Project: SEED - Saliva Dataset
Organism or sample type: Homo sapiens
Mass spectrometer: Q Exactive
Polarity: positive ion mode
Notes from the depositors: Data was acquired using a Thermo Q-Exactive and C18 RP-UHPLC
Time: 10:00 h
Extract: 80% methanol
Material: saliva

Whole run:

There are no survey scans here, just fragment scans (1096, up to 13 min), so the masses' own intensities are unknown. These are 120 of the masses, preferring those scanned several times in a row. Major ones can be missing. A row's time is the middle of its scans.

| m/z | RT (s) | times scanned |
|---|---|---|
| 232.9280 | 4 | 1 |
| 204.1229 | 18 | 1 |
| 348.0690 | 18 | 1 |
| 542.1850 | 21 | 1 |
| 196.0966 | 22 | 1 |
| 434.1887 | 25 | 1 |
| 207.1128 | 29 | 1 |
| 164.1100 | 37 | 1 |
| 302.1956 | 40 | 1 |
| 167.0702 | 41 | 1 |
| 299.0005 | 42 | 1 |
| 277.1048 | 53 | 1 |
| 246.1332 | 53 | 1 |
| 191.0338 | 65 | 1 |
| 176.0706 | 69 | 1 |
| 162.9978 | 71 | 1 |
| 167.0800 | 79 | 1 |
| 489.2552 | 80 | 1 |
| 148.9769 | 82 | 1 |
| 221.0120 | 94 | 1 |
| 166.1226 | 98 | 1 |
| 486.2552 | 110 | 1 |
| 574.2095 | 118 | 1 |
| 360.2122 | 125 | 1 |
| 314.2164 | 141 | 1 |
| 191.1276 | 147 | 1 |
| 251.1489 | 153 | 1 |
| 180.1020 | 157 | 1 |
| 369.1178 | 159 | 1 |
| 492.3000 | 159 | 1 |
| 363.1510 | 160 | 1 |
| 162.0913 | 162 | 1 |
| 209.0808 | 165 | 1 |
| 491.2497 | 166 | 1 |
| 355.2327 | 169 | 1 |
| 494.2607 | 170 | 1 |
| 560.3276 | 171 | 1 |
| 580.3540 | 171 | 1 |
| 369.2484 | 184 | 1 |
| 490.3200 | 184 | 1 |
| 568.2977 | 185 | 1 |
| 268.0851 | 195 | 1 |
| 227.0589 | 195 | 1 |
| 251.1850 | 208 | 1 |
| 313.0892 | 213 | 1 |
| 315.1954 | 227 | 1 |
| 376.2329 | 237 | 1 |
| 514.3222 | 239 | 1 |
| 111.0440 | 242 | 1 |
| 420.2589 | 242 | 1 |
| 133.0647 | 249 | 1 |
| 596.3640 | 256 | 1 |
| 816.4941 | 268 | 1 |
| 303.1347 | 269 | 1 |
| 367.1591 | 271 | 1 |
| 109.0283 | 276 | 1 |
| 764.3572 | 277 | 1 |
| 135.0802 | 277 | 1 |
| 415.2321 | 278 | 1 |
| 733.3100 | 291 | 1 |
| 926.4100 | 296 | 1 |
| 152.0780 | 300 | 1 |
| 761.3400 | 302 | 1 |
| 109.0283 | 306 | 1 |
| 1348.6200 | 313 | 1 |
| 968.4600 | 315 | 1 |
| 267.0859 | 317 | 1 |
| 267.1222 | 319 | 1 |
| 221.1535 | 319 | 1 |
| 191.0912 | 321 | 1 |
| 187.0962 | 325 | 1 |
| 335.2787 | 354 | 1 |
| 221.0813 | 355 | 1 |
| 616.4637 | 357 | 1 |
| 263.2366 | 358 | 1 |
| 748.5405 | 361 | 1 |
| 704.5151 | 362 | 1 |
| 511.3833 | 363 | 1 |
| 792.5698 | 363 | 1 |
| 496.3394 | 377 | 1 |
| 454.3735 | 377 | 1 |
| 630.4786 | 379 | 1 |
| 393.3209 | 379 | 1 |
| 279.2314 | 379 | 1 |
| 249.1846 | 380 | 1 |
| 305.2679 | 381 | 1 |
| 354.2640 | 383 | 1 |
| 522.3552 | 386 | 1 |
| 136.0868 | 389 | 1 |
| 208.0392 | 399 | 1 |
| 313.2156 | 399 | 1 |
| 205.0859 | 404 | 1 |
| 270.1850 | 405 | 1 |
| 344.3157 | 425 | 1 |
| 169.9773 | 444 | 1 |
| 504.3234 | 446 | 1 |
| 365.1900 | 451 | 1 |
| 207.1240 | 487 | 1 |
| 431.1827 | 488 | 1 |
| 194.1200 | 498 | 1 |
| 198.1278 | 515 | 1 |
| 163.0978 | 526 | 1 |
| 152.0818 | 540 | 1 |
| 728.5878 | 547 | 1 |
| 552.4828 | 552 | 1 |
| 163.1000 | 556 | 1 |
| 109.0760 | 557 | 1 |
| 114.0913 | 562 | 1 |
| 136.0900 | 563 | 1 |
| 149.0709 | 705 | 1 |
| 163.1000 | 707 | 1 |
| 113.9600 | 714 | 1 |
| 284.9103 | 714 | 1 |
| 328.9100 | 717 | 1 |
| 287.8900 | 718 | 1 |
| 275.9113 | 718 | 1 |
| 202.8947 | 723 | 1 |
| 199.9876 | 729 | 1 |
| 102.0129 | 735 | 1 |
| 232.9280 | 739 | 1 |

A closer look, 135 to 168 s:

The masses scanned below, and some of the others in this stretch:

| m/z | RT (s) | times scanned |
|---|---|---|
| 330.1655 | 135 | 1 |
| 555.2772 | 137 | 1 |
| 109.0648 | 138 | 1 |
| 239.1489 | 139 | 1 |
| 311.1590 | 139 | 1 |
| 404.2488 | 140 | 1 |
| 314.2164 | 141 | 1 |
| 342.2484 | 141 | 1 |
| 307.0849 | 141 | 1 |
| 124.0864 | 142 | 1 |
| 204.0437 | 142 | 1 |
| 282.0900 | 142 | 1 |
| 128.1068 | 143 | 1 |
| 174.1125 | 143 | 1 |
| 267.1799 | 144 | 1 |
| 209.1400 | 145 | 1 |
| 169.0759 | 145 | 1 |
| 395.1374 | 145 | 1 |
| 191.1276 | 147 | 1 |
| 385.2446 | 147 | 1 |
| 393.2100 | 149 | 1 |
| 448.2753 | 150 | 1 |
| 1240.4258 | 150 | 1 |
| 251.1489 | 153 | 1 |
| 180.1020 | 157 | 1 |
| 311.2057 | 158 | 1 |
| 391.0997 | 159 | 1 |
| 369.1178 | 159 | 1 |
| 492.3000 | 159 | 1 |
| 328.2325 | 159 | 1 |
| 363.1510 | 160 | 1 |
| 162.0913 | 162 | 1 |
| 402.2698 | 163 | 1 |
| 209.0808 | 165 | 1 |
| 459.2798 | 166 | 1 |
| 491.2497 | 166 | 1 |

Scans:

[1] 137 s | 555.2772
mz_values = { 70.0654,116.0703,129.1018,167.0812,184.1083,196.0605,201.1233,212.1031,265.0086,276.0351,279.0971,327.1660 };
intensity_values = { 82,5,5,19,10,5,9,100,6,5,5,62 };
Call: Ion C24H39N6O9+, likely [M+H]+ of C24H38N6O9; structure open. (p = 0.98). Likely class: Polypeptides.
Possible structures for C24H38N6O9 [M+H]+ (probability): CCC(C)C(NC(=O)C(N)CC(=O)O)C(=O)N1CCCC1C(=O)NC(CC(N)=O)C(=O)N1CCCC1C(=O)O (in silico) 0.19; something else 0.81

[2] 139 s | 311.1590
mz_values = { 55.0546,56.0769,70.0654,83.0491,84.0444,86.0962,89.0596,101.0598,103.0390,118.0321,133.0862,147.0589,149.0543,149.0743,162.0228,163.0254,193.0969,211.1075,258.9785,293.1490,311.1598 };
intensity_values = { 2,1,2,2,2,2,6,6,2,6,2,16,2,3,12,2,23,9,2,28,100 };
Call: Ion C15H23N2O5+, likely [M+H]+ of C15H22N2O5; structure open. A better scan would help confirm this. (p = 0.70)

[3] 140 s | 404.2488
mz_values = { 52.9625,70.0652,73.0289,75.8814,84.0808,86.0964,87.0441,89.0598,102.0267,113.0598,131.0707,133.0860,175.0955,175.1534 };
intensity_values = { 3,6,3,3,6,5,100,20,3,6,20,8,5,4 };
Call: Best ion formula, uncertain: C16H38NO10+. This ion alone may not settle the call. (p = 0.57)

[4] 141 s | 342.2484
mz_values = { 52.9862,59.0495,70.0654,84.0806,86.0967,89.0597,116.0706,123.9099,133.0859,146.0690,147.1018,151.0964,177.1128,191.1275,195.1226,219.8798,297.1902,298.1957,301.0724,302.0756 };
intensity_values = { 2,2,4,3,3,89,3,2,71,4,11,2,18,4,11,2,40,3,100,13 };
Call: Ion C15H36NO7+, likely [M+NH4]+ of C15H32O7; structure open. A better scan would help confirm this. (p = 0.73).
Possible structures for C15H32O7 [M+NH4]+ (probability): CC(C)OCCOCCOCCOCCOCCOCCO 0.10; CCCOCCOCCOCCOCCOCCOCCO 0.03; something else 0.87

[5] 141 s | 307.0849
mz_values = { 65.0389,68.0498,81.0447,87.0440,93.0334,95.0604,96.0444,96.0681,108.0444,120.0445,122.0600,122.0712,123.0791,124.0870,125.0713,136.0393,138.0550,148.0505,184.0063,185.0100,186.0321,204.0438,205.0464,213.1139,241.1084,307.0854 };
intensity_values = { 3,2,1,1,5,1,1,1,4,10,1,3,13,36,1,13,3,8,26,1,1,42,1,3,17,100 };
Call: Likely Cc1cc(C)nc(NS(=O)(=O)c2ccc(NC=O)cc2)n1 (C13H14N4O3S, [M+H]+). (p = 0.73). Likely class: Benzene and substituted derivatives.
Possible structures for C13H14N4O3S [M+H]+ (probability): Cc1cc(C)nc(NS(=O)(=O)c2ccc(NC=O)cc2)n1 0.73; something else 0.27

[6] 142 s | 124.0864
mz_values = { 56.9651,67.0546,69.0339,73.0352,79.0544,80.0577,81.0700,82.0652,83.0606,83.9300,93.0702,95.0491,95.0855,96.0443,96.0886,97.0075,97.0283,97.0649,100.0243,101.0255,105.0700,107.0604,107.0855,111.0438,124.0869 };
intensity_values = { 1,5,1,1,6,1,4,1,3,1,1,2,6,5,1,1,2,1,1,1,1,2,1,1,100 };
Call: Best ion formula, uncertain: C6H10N3+.

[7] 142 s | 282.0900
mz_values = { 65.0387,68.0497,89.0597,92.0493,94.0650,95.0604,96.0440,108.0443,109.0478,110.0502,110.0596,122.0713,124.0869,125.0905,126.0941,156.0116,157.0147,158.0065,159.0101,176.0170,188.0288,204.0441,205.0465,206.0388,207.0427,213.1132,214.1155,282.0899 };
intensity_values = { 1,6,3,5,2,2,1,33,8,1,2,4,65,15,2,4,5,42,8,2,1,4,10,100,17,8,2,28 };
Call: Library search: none. Formula: undetermined. Small ions: 124.0869 C6H10N3+, 108.0443 C6H6NO+, 92.0493 C6H6N+, 68.0497 C4H6N+.

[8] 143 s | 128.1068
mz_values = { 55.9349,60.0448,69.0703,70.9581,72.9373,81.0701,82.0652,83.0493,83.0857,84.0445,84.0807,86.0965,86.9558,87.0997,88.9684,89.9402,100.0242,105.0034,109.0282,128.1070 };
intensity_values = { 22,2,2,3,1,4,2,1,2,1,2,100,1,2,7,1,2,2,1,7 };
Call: Ion C7H14NO+, likely [M+H]+ of C7H13NO; structure open. (p = 0.72).
Possible structures for C7H13NO [M+H]+ (probability): 1-acetylpiperidine, CC(=O)N1CCCCC1 0.42; N-[(E)-pent-1-enyl]acetamide, CCCC=CNC(C)=O 0.17; N-[(E)-pent-2-en-2-yl]acetamide, CCC=C(C)NC(C)=O 0.06; N-[(E)-pent-2-en-3-yl]acetamide, CC=C(CC)NC(C)=O 0.04; something else 0.31

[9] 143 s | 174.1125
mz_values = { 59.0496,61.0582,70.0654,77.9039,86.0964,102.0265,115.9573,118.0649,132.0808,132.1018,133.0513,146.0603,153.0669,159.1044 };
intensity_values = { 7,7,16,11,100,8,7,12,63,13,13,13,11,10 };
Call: Ion formula C8H16NO3+; adduct and structure open. A better scan would help confirm this.

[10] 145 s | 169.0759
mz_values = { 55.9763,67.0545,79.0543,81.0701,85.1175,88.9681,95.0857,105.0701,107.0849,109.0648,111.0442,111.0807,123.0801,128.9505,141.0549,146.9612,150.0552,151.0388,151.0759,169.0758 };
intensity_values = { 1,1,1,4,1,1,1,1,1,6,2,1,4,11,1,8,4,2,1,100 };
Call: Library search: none. Formula: undetermined. Small ions: 67.0545 C5H7+.

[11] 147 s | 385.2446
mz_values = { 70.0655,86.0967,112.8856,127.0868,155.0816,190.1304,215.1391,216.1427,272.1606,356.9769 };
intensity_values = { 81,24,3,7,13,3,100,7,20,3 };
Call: Ion C18H33N4O5+, likely [M+H]+ of C18H32N4O5; structure open. (p = 0.99). Likely class: Polypeptides.
Possible structures for C18H32N4O5 [M+H]+ (probability): CC(C)CC(N)C(=O)NCC(=O)N1CCCC1C(=O)NC(C(=O)O)C(C)C (in silico) 0.11; CCC(C)C(N)C(=O)NCC(=O)N1CCCC1C(=O)NC(C(=O)O)C(C)C (in silico) 0.09; something else 0.80

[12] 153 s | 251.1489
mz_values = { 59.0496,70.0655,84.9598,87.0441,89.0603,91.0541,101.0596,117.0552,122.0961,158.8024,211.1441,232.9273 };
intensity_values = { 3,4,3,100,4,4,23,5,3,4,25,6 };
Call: Ion C11H23O6+, likely [M+H]+ of C11H22O6; structure open. (p = 0.95)

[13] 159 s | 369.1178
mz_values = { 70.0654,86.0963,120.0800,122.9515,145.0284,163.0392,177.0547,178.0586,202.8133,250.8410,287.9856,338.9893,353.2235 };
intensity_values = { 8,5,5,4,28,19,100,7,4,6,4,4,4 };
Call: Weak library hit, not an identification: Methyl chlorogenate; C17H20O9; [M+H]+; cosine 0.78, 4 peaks. Formula: undetermined. Small ions: 86.0963 C5H12N+, 70.0654 C4H8N+.

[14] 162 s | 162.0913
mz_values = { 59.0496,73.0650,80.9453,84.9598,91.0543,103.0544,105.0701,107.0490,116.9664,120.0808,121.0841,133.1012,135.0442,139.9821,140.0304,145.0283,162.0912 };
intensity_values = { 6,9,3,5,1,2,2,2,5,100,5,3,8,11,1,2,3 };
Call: Ion formula C10H12NO+; adduct and structure open. May be an in-source fragment. (p = 1.00)

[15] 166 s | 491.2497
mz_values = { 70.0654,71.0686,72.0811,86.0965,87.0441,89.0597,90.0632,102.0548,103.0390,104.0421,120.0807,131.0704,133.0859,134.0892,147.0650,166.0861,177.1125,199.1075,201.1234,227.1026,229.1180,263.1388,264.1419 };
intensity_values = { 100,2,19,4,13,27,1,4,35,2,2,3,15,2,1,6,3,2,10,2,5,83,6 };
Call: Ion formula C24H35N4O7+; adduct and structure open. (p = 0.98) Likely class: Carboxylic acids and derivatives.

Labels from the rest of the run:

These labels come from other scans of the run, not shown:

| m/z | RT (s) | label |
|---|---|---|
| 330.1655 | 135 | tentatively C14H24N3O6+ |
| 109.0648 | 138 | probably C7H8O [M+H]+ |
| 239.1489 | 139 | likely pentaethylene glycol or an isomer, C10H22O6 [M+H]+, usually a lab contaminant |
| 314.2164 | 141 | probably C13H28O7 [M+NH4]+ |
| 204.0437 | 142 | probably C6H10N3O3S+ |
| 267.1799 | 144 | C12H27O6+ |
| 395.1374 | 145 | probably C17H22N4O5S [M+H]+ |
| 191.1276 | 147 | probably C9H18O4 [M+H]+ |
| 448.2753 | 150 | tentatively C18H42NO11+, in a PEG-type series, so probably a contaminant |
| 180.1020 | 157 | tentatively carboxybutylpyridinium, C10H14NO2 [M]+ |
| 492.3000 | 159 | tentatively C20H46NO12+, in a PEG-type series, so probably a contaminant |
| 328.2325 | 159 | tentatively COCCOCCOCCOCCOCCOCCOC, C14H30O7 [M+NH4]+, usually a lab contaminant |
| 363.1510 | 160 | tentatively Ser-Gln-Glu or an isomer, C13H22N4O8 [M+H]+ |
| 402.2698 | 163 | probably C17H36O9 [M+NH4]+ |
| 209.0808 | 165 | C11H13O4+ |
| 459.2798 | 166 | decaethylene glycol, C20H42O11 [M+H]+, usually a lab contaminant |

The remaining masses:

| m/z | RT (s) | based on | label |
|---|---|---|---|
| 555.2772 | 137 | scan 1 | probably C24H38N6O9 [M+H]+ |
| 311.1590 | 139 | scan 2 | probably C15H22N2O5 [M+H]+ |
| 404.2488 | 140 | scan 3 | tentatively C16H38NO10+, in a PEG-type series, so probably a contaminant |
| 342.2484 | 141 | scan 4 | probably C15H32O7 [M+NH4]+ |
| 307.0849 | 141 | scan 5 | likely Cc1cc(C)nc(NS(=O)(=O)c2ccc(NC=O)cc2)n1, C13H14N4O3S [M+H]+ |
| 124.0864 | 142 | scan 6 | tentatively C6H10N3+ |
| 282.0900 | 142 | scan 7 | unknown |
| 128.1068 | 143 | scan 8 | probably C7H13NO [M+H]+ |
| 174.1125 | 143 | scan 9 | probably C8H16NO3+ |
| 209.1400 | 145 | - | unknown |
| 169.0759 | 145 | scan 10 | unknown |
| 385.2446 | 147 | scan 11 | probably C18H32N4O5 [M+H]+ |
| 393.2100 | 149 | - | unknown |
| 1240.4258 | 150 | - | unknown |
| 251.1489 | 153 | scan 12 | probably C11H22O6 [M+H]+ |
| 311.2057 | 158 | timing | probably [M+H]+ of the molecule that gives 328.2325 (tentatively COCCOCCOCCOCCOCCOCCOC), usually a lab contaminant |
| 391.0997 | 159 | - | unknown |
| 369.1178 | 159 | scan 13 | unknown |
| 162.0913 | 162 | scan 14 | C10H12NO+ |
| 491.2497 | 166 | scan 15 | C24H35N4O7+ |

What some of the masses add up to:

- At 159 s, 2 masses probably come from one molecule, tentatively COCCOCCOCCOCCOCCOCCOC (C14H30O7), usually a lab contaminant: 328.2325 [M+NH4]+ and 311.2057 [M+H]+.